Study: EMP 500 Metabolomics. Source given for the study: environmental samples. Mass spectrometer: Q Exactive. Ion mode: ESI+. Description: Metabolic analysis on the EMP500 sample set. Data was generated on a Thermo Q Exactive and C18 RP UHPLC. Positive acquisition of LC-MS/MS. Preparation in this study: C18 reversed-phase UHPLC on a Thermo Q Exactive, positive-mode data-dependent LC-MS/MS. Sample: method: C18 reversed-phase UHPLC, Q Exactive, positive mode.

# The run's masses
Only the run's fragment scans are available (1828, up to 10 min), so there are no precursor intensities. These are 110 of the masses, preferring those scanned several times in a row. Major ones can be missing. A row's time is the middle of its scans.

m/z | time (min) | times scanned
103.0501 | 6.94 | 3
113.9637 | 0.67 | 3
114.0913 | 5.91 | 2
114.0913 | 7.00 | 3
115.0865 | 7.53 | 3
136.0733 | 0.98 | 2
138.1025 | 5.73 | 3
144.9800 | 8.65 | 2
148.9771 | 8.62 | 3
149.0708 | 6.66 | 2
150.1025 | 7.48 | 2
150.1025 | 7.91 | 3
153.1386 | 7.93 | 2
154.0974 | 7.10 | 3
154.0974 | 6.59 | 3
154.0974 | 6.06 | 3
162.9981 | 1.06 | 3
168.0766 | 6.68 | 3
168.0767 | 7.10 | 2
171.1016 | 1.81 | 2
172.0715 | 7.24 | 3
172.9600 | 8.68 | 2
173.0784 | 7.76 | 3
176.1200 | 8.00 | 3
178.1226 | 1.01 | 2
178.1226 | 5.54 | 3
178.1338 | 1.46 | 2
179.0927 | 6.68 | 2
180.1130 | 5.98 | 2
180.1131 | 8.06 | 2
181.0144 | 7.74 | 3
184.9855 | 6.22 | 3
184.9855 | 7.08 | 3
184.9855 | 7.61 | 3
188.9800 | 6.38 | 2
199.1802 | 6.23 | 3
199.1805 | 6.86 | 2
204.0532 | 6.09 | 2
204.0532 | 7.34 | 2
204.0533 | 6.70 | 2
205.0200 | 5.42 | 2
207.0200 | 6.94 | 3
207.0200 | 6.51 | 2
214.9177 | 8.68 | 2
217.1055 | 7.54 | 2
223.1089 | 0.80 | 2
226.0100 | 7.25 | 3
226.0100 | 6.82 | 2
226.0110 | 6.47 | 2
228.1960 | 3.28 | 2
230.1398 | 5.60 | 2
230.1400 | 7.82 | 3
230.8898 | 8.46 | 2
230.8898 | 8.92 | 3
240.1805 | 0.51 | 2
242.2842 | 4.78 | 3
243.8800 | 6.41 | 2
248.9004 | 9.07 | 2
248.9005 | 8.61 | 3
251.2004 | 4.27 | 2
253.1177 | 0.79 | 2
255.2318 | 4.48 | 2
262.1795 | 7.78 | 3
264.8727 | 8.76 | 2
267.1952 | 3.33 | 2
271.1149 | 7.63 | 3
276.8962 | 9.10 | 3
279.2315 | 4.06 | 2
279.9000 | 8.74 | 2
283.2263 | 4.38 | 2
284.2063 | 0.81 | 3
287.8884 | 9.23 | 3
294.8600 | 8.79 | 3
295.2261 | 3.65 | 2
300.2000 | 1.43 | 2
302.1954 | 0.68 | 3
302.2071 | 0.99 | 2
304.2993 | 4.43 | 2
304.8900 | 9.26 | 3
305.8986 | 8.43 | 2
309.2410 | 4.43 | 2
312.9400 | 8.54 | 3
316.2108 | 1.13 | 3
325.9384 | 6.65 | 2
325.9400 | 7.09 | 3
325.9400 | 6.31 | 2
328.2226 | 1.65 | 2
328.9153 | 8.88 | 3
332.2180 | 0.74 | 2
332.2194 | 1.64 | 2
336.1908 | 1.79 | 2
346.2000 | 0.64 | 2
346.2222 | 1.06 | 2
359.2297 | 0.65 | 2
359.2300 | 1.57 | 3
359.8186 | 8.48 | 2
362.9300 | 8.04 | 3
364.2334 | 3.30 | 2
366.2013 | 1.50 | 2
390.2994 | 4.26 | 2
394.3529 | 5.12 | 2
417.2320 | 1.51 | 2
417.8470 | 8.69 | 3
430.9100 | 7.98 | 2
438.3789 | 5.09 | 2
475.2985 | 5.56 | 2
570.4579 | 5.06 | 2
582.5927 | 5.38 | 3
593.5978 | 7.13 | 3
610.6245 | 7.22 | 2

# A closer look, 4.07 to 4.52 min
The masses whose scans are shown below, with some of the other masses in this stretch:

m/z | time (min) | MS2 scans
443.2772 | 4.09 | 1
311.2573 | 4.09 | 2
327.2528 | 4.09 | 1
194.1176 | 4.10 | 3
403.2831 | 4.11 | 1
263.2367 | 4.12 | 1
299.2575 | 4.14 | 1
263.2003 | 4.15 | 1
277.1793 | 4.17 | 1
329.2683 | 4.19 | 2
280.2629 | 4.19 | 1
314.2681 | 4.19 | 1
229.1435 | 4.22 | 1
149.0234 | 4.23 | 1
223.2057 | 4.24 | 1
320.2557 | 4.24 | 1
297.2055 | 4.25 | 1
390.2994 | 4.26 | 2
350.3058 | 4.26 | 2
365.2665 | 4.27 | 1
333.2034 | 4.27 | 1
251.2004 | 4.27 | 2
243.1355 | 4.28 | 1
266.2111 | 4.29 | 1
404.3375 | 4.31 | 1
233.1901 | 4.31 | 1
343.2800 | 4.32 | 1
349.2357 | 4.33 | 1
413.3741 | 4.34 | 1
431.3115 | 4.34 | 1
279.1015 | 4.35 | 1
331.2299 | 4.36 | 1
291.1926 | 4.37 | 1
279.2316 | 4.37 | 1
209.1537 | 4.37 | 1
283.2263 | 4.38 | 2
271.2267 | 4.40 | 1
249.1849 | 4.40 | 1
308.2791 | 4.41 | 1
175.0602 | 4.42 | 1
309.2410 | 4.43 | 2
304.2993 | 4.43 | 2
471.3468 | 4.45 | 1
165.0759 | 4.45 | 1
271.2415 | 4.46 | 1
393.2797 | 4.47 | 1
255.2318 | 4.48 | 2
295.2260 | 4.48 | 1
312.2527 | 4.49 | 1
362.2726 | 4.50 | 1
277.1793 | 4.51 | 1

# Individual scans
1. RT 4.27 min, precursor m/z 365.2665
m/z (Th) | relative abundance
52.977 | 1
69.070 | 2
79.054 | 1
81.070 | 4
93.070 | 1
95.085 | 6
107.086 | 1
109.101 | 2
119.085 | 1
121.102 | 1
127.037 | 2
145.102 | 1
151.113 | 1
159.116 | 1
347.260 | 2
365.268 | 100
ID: Best ion formula, uncertain: C20H38NaO4+.
Annotated peaks: m/z 69.070 C5H9+; m/z 79.054 C6H7+; m/z 81.070 C6H9+; m/z 93.070 C7H9+; m/z 95.085 C7H11+; m/z 107.086 C8H11+; m/z 109.101 C8H13+; m/z 119.085 C9H11+; m/z 121.102 C9H13+; m/z 127.037 C4H8NaO3+; m/z 151.113 C10H15O+; m/z 159.116 C12H15+; m/z 365.268 precursor

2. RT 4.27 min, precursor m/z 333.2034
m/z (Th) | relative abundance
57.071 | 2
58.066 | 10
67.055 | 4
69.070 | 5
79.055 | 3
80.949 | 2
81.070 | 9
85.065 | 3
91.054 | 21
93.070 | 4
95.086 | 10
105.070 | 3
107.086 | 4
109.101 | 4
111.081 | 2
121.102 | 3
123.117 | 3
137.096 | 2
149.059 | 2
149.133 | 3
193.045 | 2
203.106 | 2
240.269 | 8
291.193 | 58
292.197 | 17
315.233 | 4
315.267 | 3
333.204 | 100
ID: Best ion formula, uncertain: C18H30NaO4+.
Annotated peaks: m/z 67.055 C5H7+; m/z 69.070 C5H9+; m/z 79.055 C6H7+; m/z 81.070 C6H9+; m/z 85.065 C5H9O+; m/z 91.054 C7H7+; m/z 93.070 C7H9+; m/z 95.086 C7H11+; m/z 105.070 C8H9+; m/z 107.086 C8H11+; m/z 109.101 C8H13+; m/z 121.102 C9H13+; m/z 123.117 C9H15+; m/z 149.059 C9H9O2+; m/z 149.133 C11H17+ loss of C7H13NaO4; m/z 291.193 C16H28NaO3+ loss of C2H2O; m/z 333.204 precursor

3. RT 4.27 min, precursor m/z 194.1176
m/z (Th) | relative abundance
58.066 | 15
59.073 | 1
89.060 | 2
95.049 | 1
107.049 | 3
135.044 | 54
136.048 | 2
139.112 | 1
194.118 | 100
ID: Likely formula C11H16NO2 ([M]+, ion C11H16NO2+).
Annotated peaks: m/z 58.066 C3H8N+ loss of C8H8O2; m/z 107.049 C7H7O+ loss of C4H9NO; m/z 135.044 C8H7O2+ loss of C3H9N; m/z 194.118 precursor
Candidates for C11H16NO2 [M]+, with the chance of each: (4-carboxyphenyl)methyl-trimethylazanium, C[N+](C)(C)Cc1ccc(C(=O)O)cc1, p=0.57; (3-carboxyphenyl)methyl-trimethylazanium, C[N+](C)(C)Cc1cccc(C(=O)O)c1, p=0.06; not listed, p=0.37

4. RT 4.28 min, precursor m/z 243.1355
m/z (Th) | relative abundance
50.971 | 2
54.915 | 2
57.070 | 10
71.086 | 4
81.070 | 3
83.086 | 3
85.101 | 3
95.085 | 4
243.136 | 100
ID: [M+Na]+ of C14H20O2; best candidate, uncertain: 2,6-Di-tert-butyl-1,4-benzoquinone, CC(C)(C)C1=CC(=O)C=C(C(C)(C)C)C1=O. This ion alone may not settle the call.
Annotated peaks: m/z 57.070 C4H9+ loss of C10H11NaO2; m/z 71.086 C5H11+ loss of C9H9NaO2; m/z 81.070 C6H9+ loss of C8H11NaO2; m/z 83.086 C6H11+ loss of C8H9NaO2; m/z 85.101 C6H13+ loss of C8H7NaO2; m/z 95.085 C7H11+ loss of C7H9NaO2; m/z 243.136 precursor

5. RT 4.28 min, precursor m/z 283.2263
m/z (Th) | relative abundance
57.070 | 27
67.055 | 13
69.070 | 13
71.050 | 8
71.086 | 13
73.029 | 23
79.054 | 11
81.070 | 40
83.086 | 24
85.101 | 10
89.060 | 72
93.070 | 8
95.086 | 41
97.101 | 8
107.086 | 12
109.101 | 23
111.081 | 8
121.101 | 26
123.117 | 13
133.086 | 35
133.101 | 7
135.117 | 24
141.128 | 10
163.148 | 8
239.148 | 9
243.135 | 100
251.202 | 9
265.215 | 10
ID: Ion formula C17H31O3+; adduct and structure open.
Annotated peaks: m/z 57.070 C4H9+; m/z 67.055 C5H7+; m/z 69.070 C5H9+; m/z 71.050 C4H7O+; m/z 71.086 C5H11+; m/z 73.029 C3H5O2+; m/z 79.054 C6H7+; m/z 81.070 C6H9+; m/z 83.086 C6H11+; m/z 85.101 C6H13+ loss of C11H18O3; m/z 93.070 C7H9+ loss of C10H22O3; m/z 95.086 C7H11+ loss of C10H20O3; m/z 97.101 C7H13+ loss of C10H18O3; m/z 107.086 C8H11+ loss of C9H20O3; m/z 109.101 C8H13+ loss of C9H18O3; m/z 111.081 C7H11O+ loss of C10H20O2; m/z 121.101 C9H13+ loss of C8H18O3; m/z 123.117 C9H15+ loss of C8H16O3; m/z 133.101 C10H13+; m/z 135.117 C10H15+ loss of C7H16O3; m/z 141.128 C9H17O+ loss of C8H14O2; m/z 163.148 C12H19+ loss of C5H12O3; m/z 251.202 C16H27O2+ loss of CH4O; m/z 265.215 C17H29O2+ loss of H2O
Candidates for C17H30O3 [M+H]+, with the chance of each: CC(=O)OC(C)(C)C1CCC2(C)CCCC(C)(O)C2C1, p=0.14; C=CC(C)(CCC1C(C)(C)CCCC1(C)O)OC(C)=O, p=0.09; CC(=O)OC1(C)CCCC2(C)CCC(C(C)(C)O)CC21, p=0.03; not listed, p=0.74

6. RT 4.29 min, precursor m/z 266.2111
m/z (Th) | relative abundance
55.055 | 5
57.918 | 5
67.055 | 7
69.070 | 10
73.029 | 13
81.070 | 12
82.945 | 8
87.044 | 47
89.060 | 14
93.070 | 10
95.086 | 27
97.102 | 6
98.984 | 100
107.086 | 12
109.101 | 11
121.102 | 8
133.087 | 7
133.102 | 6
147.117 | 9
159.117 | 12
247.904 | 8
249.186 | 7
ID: Small ions: 147.117 C11H15+, 133.102 C10H13+, 121.102 C9H13+, 109.101 C8H13+, 107.086 C8H11+, 97.102 C7H13+, 95.086 C7H11+, 93.070 C7H9+, 89.060 C4H9O2+, 87.044 C4H7O2+, 81.070 C6H9+, 73.029 C3H5O2+, 69.070 C5H9+, 67.055 C5H7+, 55.055 C4H7+.

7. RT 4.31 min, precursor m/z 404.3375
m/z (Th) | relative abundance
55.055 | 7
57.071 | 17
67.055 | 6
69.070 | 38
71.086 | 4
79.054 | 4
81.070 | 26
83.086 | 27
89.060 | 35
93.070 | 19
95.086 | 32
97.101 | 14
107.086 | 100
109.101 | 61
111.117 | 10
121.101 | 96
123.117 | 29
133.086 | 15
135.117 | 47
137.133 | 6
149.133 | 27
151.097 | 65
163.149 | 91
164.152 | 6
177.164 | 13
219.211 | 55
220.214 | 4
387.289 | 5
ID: Likely formula C22H42O5 ([M+NH4]+, ion C22H46NO5+).
Annotated peaks: m/z 55.055 C4H7+; m/z 57.071 C4H9+; m/z 67.055 C5H7+; m/z 69.070 C5H9+; m/z 71.086 C5H11+; m/z 79.054 C6H7+; m/z 81.070 C6H9+; m/z 83.086 C6H11+; m/z 93.070 C7H9+; m/z 95.086 C7H11+; m/z 97.101 C7H13+; m/z 107.086 C8H11+; m/z 109.101 C8H13+; m/z 111.117 C8H15+; m/z 121.101 C9H13+; m/z 123.117 C9H15+; m/z 135.117 C10H15+; m/z 137.133 C10H17+; m/z 149.133 C11H17+; m/z 151.097 C6H15O4+; m/z 163.149 C12H19+; m/z 177.164 C13H21+; m/z 219.211 C16H27+

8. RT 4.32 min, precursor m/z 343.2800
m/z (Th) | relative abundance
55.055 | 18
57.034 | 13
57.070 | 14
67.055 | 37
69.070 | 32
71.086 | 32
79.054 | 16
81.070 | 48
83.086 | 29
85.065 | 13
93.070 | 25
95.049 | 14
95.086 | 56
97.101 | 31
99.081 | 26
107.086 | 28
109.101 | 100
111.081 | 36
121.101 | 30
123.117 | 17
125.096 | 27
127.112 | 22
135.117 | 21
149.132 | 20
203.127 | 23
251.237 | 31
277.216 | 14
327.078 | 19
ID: Small ions: 135.117 C10H15+, 127.112 C8H15O+, 125.096 C8H13O+, 123.117 C9H15+, 121.101 C9H13+, 111.081 C7H11O+, 109.101 C8H13+, 107.086 C8H11+, 99.081 C6H11O+, 97.101 C7H13+, 95.086 C7H11+, 95.049 C6H7O+, 93.070 C7H9+, 85.065 C5H9O+, 83.086 C6H11+, 81.070 C6H9+, 79.054 C6H7+, 71.086 C5H11+, 69.070 C5H9+, 67.055 C5H7+, 57.070 C4H9+, 57.034 C3H5O+, 55.055 C4H7+. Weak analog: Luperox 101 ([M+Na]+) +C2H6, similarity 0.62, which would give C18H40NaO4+.

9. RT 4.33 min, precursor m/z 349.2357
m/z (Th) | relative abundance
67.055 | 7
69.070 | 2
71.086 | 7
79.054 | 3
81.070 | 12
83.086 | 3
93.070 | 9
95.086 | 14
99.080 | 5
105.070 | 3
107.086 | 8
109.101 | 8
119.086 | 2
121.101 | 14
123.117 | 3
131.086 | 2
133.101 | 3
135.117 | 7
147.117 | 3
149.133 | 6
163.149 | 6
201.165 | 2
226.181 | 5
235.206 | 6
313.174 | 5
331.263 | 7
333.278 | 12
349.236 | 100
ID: Likely formula C19H34O4 ([M+Na]+, ion C19H34NaO4+).
Annotated peaks: m/z 67.055 C5H7+; m/z 69.070 C5H9+; m/z 71.086 C5H11+; m/z 79.054 C6H7+; m/z 81.070 C6H9+; m/z 83.086 C6H11+; m/z 93.070 C7H9+; m/z 95.086 C7H11+; m/z 99.080 C6H11O+; m/z 105.070 C8H9+; m/z 107.086 C8H11+; m/z 109.101 C8H13+; m/z 119.086 C9H11+; m/z 121.101 C9H13+; m/z 123.117 C9H15+; m/z 131.086 C10H11+; m/z 133.101 C10H13+; m/z 135.117 C10H15+; m/z 147.117 C11H15+; m/z 149.133 C11H17+; m/z 163.149 C12H19+ loss of C7H15NaO4; m/z 235.206 C16H27O+ loss of C3H7NaO3; m/z 349.236 precursor

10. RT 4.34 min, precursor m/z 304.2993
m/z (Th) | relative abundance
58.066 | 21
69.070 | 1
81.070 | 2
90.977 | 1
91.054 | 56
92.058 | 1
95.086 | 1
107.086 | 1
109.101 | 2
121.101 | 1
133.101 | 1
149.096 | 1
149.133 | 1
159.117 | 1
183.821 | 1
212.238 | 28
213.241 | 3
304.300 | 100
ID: [M]+ of C21H38N; a weak lead is Benzododecinium, CCCCCCCCCCCC[N+](C)(C)Cc1ccccc1 or something close to it.
Annotated peaks: m/z 58.066 C3H8N+; m/z 81.070 C6H9+; m/z 91.054 C7H7+; m/z 109.101 C8H13+ loss of C13H25N; m/z 212.238 C14H30N+ loss of C7H8; m/z 304.300 precursor

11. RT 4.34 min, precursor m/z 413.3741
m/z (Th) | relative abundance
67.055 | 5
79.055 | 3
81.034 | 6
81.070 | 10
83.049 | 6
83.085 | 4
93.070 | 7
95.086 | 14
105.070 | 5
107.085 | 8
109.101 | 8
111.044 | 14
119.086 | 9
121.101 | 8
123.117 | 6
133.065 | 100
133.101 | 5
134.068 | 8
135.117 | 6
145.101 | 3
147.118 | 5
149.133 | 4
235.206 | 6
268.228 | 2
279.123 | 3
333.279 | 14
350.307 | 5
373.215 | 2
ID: Ranked ion formulas (unconfirmed): C24H49N2O3+ 0.67. The first would be C24H48N2O3 as [M+H]+. If C24H49N2O3+: assigned ions: 350.307 C22H40NO2+, 149.133 C11H17+, 147.118 C11H15+, 135.117 C10H15+, 133.101 C10H13+, 133.065 C9H9O+, 123.117 C9H15+, 121.101 C9H13+, 119.086 C9H11+, 111.044 C6H7O2+, 109.101 C8H13+, 107.085 C8H11+, 105.070 C8H9+, 95.086 C7H11+, 93.070 C7H9+, 83.049 C5H7O+, 81.070 C6H9+, 81.034 C5H5O+, 67.055 C5H7+.

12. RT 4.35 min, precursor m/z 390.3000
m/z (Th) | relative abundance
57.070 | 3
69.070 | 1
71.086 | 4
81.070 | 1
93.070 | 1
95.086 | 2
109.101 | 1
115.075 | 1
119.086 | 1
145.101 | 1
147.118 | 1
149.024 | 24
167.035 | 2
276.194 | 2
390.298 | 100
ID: Best ion formula, uncertain: C24H40NO3+. Likely class: Benzene and substituted derivatives.
Annotated peaks: m/z 57.070 C4H9+; m/z 71.086 C5H11+; m/z 95.086 C7H11+; m/z 149.024 C8H5O3+; m/z 390.298 precursor

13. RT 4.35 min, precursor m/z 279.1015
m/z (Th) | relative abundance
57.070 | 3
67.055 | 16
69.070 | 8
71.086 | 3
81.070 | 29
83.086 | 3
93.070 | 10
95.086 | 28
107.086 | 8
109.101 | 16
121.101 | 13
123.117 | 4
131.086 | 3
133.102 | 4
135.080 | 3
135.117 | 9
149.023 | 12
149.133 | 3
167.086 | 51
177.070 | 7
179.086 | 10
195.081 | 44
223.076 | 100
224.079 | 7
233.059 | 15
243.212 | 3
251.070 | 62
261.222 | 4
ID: Likely formula C18H14O3 ([M+H]+, ion C18H15O3+).
Annotated peaks: m/z 67.055 C5H7+; m/z 81.070 C6H9+ loss of C12H6O3; m/z 93.070 C7H9+ loss of C11H6O3; m/z 149.023 C8H5O3+ loss of C10H10; m/z 167.086 C13H11+ loss of C5H4O3; m/z 177.070 C14H9+ loss of C4H6O3; m/z 179.086 C14H11+ loss of C4H4O3; m/z 195.081 C14H11O+ loss of C4H4O2; m/z 223.076 C15H11O2+ loss of C3H4O; m/z 233.059 C16H9O2+ loss of C2H6O; m/z 251.070 C16H11O3+ loss of C2H4
Candidates for C18H14O3 [M+H]+, with the chance of each: 2-ethoxy-3-phenylnaphthalene-1,4-dione, CCOC1=C(c2ccccc2)C(=O)c2ccccc2C1=O, p=0.35; 2-ethoxy-6-phenylnaphthalene-1,4-dione, CCOC1=CC(=O)c2cc(-c3ccccc3)ccc2C1=O, p=0.05; not listed, p=0.60

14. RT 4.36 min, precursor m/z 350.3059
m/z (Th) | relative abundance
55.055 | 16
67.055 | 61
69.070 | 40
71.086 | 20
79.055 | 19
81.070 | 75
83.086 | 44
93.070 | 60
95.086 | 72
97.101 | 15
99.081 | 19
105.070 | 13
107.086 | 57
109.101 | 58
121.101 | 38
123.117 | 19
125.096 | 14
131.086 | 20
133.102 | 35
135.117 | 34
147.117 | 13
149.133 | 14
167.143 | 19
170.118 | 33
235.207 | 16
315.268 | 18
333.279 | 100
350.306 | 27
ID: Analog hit: rosiptor | C=C1CCC2C(CN)C(C3(C)CCC(O)CC3CO)CCC12C | [M+H]+ | delta +28.0313 | +C2H4. (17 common, 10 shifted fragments) So [M+H]+ of C22H39NO2. The link is tentative.
Annotated peaks: m/z 55.055 C4H7+; m/z 67.055 C5H7+; m/z 69.070 C5H9+; m/z 79.055 C6H7+; m/z 81.070 C6H9+; m/z 83.086 C6H11+; m/z 93.070 C7H9+; m/z 95.086 C7H11+; m/z 97.101 C7H13+; m/z 105.070 C8H9+; m/z 107.086 C8H11+; m/z 109.101 C8H13+; m/z 121.101 C9H13+; m/z 123.117 C9H15+; m/z 125.096 C8H13O+; m/z 131.086 C10H11+; m/z 133.102 C10H13+; m/z 135.117 C10H15+; m/z 147.117 C11H15+; m/z 149.133 C11H17+; m/z 350.306 precursor

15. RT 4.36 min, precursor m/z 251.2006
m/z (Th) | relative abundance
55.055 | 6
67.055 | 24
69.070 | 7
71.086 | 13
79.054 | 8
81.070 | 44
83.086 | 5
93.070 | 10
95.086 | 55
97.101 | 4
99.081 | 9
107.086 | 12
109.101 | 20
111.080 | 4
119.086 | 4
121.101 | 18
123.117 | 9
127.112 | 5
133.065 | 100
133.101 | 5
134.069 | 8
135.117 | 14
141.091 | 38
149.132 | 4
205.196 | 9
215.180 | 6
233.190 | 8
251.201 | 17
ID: Likely formula C16H26O2 ([M+H]+, ion C16H27O2+).
Annotated peaks: m/z 55.055 C4H7+ loss of C12H20O2; m/z 67.055 C5H7+ loss of C11H20O2; m/z 69.070 C5H9+ loss of C11H18O2; m/z 71.086 C5H11+ loss of C11H16O2; m/z 79.054 C6H7+ loss of C10H20O2; m/z 81.070 C6H9+ loss of C10H18O2; m/z 83.086 C6H11+ loss of C10H16O2; m/z 93.070 C7H9+ loss of C9H18O2; m/z 95.086 C7H11+ loss of C9H16O2; m/z 99.081 C6H11O+ loss of C10H16O; m/z 107.086 C8H11+ loss of C8H16O2; m/z 109.101 C8H13+ loss of C8H14O2; m/z 121.101 C9H13+ loss of C7H14O2; m/z 123.117 C9H15+ loss of C7H12O2; m/z 127.112 C8H15O+ loss of C8H12O; m/z 133.065 C9H9O+; m/z 133.101 C10H13+ loss of C6H14O2; m/z 135.117 C10H15+ loss of C6H12O2; m/z 141.091 C8H13O2+ loss of C8H14; m/z 149.132 C11H17+ loss of C5H10O2; m/z 205.196 C15H25+ loss of CH2O2; m/z 215.180 C16H23+ loss of 2 H2O; m/z 233.190 C16H25O+ loss of H2O; m/z 251.201 precursor

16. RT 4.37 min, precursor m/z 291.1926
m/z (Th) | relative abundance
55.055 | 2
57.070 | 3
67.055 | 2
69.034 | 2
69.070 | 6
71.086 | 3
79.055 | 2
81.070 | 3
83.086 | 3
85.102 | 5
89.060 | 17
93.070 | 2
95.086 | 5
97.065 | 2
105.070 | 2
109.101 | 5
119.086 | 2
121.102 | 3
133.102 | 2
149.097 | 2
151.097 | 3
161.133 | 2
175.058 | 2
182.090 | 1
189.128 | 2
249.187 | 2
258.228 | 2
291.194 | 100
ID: Best ion formula, uncertain: C16H28NaO3+. This ion alone may not settle the call.
Annotated peaks: m/z 55.055 C4H7+; m/z 57.070 C4H9+; m/z 67.055 C5H7+; m/z 69.034 C4H5O+; m/z 69.070 C5H9+; m/z 71.086 C5H11+; m/z 79.055 C6H7+; m/z 81.070 C6H9+; m/z 83.086 C6H11+; m/z 85.102 C6H13+; m/z 93.070 C7H9+ loss of C9H19NaO3; m/z 95.086 C7H11+ loss of C9H17NaO3; m/z 97.065 C6H9O+ loss of C10H19NaO2; m/z 105.070 C8H9+; m/z 109.101 C8H13+ loss of C8H15NaO3; m/z 119.086 C9H11+; m/z 121.102 C9H13+ loss of C7H15NaO3; m/z 133.102 C10H13+; m/z 149.097 C10H13O+; m/z 161.133 C12H17+; m/z 189.128 C13H17O+; m/z 291.194 precursor

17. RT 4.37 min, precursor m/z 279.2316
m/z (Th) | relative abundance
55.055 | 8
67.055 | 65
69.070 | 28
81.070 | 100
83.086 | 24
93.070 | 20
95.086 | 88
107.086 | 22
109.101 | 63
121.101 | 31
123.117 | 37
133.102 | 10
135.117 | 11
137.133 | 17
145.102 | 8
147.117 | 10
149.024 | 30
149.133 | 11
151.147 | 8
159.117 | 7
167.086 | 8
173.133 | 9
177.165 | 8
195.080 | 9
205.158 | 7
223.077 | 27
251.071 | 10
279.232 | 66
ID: Ion formula C18H31O2+; adduct and structure open. Likely class: Fatty Acyls.
Annotated peaks: m/z 55.055 C4H7+; m/z 67.055 C5H7+; m/z 69.070 C5H9+; m/z 81.070 C6H9+ loss of C12H22O2; m/z 83.086 C6H11+ loss of C12H20O2; m/z 93.070 C7H9+ loss of C11H22O2; m/z 95.086 C7H11+ loss of C11H20O2; m/z 107.086 C8H11+ loss of C10H20O2; m/z 109.101 C8H13+ loss of C10H18O2; m/z 121.101 C9H13+ loss of C9H18O2; m/z 123.117 C9H15+ loss of C9H16O2; m/z 133.102 C10H13+ loss of C8H18O2; m/z 135.117 C10H15+ loss of C8H16O2; m/z 137.133 C10H17+ loss of C8H14O2; m/z 145.102 C11H13+; m/z 147.117 C11H15+ loss of C7H16O2; m/z 149.133 C11H17+ loss of C7H14O2; m/z 151.147 C11H19+ loss of C7H12O2; m/z 205.158 C14H21O+ loss of C4H10O; m/z 279.232 precursor

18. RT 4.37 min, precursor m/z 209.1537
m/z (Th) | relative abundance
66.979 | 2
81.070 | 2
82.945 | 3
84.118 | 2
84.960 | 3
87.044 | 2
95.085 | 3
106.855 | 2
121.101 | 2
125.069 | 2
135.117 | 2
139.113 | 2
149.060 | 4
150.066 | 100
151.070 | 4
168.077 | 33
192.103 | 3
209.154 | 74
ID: Ion formula C13H21O2+; adduct and structure open. This scan alone may not settle the call.

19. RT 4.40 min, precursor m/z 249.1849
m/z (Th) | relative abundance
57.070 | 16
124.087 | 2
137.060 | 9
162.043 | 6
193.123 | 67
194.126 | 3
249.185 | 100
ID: [M+H]+ of C16H24O2, probably 3',5'-Bis(tert-butyl)-4'-hydroxyacetophenone, CC(=O)c1cc(C(C)(C)C)c(O)c(C(C)(C)C)c1.
Annotated peaks: m/z 57.070 C4H9+ loss of C12H16O2; m/z 137.060 C8H9O2+ loss of C8H16; m/z 193.123 C12H17O2+ loss of C4H8; m/z 249.185 precursor
Candidates for C16H24O2 [M+H]+, with the chance of each: 3',5'-Bis(tert-butyl)-4'-hydroxyacetophenone, CC(=O)c1cc(C(C)(C)C)c(O)c(C(C)(C)C)c1, p=0.76; 1-(3,5-ditert-butyl-2-hydroxyphenyl)ethanone, CC(=O)c1cc(C(C)(C)C)cc(C(C)(C)C)c1O, p=0.03; 7-tert-butyl-2,2,8-trimethyl-3,4-dihydrochromen-6-ol, Cc1c2c(cc(O)c1C(C)(C)C)CCC(C)(C)O2, p=0.03; not listed, p=0.18

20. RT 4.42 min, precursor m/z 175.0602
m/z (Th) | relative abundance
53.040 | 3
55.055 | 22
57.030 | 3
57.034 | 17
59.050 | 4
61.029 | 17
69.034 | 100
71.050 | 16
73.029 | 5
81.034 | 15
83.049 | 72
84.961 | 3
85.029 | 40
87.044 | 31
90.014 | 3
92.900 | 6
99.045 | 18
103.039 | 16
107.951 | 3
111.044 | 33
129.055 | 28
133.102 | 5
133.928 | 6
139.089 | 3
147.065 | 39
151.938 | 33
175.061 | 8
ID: Ion formula C7H11O5+; adduct and structure open.
Annotated peaks: m/z 55.055 C4H7+ loss of C3H4O5; m/z 57.034 C3H5O+ loss of C4H6O4; m/z 61.029 C2H5O2+ loss of C5H6O3; m/z 69.034 C4H5O+ loss of C3H6O4; m/z 71.050 C4H7O+ loss of C3H4O4; m/z 73.029 C3H5O2+ loss of C4H6O3; m/z 81.034 C5H5O+ loss of C2H6O4; m/z 83.049 C5H7O+ loss of C2H4O4; m/z 85.029 C4H5O2+ loss of C3H6O3; m/z 87.044 C4H7O2+ loss of C3H4O3; m/z 99.045 C5H7O2+ loss of C2H4O3; m/z 103.039 C4H7O3+ loss of C3H4O2; m/z 111.044 C6H7O2+ loss of CH2O2 + H2O; m/z 129.055 C6H9O3+ loss of CH2O2; m/z 147.065 C6H11O4+ loss of CO; m/z 175.061 precursor

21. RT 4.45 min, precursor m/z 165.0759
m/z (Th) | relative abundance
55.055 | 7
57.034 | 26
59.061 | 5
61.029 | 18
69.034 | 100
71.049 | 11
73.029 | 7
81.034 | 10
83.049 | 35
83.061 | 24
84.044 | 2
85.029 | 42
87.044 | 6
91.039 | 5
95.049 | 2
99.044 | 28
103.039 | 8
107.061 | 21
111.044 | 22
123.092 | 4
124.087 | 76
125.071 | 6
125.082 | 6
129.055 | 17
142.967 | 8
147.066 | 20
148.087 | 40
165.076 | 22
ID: Likely formula C6H12O5 ([M+H]+, ion C6H13O5+). Likely class: Organooxygen compounds.
Annotated peaks: m/z 55.055 C4H7+ loss of C2H6O5; m/z 57.034 C3H5O+ loss of C3H8O4; m/z 61.029 C2H5O2+ loss of C4H8O3; m/z 69.034 C4H5O+; m/z 71.049 C4H7O+ loss of C2H6O4; m/z 73.029 C3H5O2+ loss of C3H8O3; m/z 81.034 C5H5O+; m/z 83.049 C5H7O+; m/z 85.029 C4H5O2+; m/z 87.044 C4H7O2+ loss of C2H6O3; m/z 91.039 C3H7O3+ loss of C3H6O2; m/z 99.044 C5H7O2+; m/z 103.039 C4H7O3+ loss of C2H6O2; m/z 111.044 C6H7O2+ loss of 3 H2O; m/z 129.055 C6H9O3+ loss of 2 H2O; m/z 147.066 C6H11O4+ loss of H2O; m/z 165.076 precursor
Candidates, with the chance of each: 1,5-anhydro-glucitol, OCC1OCC(O)C(O)C1O as [M+H]+, p=0.06; 2-[(1R)-1,2-dihydroxyethyl]oxolane-3,4-diol, OCC(O)C1OCC(O)C1O as [M+H]+, p=0.05; Mannitol, OCC(O)C(O)C(O)C(O)CO as [M+H-H2O]+, p=0.04; Arabino-2-deoxyhexose, OCC1OC(O)CC(O)C1O as [M+H]+, p=0.04; not listed, p=0.81

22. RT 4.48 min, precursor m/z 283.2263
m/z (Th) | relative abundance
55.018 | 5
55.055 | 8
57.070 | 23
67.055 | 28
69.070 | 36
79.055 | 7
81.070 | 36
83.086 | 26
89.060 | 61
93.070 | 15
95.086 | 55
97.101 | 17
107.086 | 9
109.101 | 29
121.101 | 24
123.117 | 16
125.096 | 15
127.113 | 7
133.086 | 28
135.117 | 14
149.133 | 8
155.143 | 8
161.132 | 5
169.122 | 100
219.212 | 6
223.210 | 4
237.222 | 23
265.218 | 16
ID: Ion formula C17H31O3+; adduct and structure open.
Annotated peaks: m/z 55.018 C3H3O+; m/z 55.055 C4H7+; m/z 57.070 C4H9+; m/z 67.055 C5H7+; m/z 69.070 C5H9+; m/z 79.055 C6H7+; m/z 81.070 C6H9+; m/z 83.086 C6H11+; m/z 93.070 C7H9+ loss of C10H22O3; m/z 95.086 C7H11+ loss of C10H20O3; m/z 97.101 C7H13+ loss of C10H18O3; m/z 107.086 C8H11+ loss of C9H20O3; m/z 109.101 C8H13+ loss of C9H18O3; m/z 121.101 C9H13+ loss of C8H18O3; m/z 123.117 C9H15+ loss of C8H16O3; m/z 125.096 C8H13O+ loss of C9H18O2; m/z 127.113 C8H15O+ loss of C9H16O2; m/z 135.117 C10H15+ loss of C7H16O3; m/z 149.133 C11H17+ loss of C6H14O3; m/z 155.143 C10H19O+ loss of C7H12O2; m/z 169.122 C10H17O2+ loss of C7H14O; m/z 219.212 C16H27+ loss of CH2O2 + H2O; m/z 237.222 C16H29O+ loss of CH2O2; m/z 265.218 C17H29O2+ loss of H2O

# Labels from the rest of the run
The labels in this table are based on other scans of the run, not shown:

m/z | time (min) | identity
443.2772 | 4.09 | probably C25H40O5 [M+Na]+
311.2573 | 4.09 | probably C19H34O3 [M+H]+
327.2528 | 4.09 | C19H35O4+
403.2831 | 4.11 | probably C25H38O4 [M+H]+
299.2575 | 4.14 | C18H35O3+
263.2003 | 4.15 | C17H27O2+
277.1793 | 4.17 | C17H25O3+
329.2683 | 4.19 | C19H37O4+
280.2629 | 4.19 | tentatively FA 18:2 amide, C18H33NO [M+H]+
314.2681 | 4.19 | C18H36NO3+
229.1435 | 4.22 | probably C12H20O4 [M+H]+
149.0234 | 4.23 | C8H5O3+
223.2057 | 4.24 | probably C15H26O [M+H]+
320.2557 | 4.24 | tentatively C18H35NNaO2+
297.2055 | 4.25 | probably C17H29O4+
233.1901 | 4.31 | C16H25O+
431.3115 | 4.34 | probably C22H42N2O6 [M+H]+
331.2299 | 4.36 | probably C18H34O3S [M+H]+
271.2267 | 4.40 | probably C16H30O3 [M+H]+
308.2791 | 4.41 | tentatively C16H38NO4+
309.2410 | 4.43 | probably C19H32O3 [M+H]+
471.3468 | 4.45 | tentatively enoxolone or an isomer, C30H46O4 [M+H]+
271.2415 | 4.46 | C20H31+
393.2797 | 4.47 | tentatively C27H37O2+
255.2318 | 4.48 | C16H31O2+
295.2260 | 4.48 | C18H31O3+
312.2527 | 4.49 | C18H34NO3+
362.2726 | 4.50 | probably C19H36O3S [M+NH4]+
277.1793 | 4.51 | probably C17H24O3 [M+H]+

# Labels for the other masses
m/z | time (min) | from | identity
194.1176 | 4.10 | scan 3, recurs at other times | probably C11H16NO2 [M]+ (perhaps background, or a peak's tail)
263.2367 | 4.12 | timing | probably [M+H-NH3]+ of the molecule that gives 280.2629 (tentatively FA 18:2 amide)
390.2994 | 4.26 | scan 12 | tentatively C24H40NO3+
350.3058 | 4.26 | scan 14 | probably C22H39NO2 [M+H]+
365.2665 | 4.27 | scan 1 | tentatively C20H38NaO4+
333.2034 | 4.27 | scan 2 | tentatively C18H30NaO4+
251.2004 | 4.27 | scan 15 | probably C16H26O2 [M+H]+
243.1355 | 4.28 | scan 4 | tentatively 2,6-Di-tert-butyl-1,4-benzoquinone, C14H20O2 [M+Na]+, usually a lab contaminant
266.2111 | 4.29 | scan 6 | unlabelled
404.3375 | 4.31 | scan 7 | probably C22H42O5 [M+NH4]+
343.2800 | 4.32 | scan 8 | unlabelled
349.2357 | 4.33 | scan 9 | probably C19H34O4 [M+Na]+
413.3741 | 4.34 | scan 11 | unlabelled
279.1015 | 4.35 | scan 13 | probably C18H14O3 [M+H]+
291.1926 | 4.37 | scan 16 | tentatively C16H28NaO3+
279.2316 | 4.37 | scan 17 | C18H31O2+
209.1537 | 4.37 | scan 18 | probably C13H21O2+
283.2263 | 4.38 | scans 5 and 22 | C17H31O3+
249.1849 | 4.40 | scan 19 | likely 3',5'-Bis(tert-butyl)-4'-hydroxyacetophenone, C16H24O2 [M+H]+, usually a lab contaminant
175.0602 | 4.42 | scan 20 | C7H11O5+
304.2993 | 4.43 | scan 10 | tentatively Benzododecinium or an isomer, C21H38N [M]+, usually a lab contaminant
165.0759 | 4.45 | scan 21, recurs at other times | probably C6H12O5 [M+H]+ (perhaps background, or a peak's tail)

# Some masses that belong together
- At 4.19 min, 2 masses probably come from one molecule, tentatively FA 18:2 amide (C18H33NO): 280.2629 [M+H]+ and 263.2367 [M+H-NH3]+.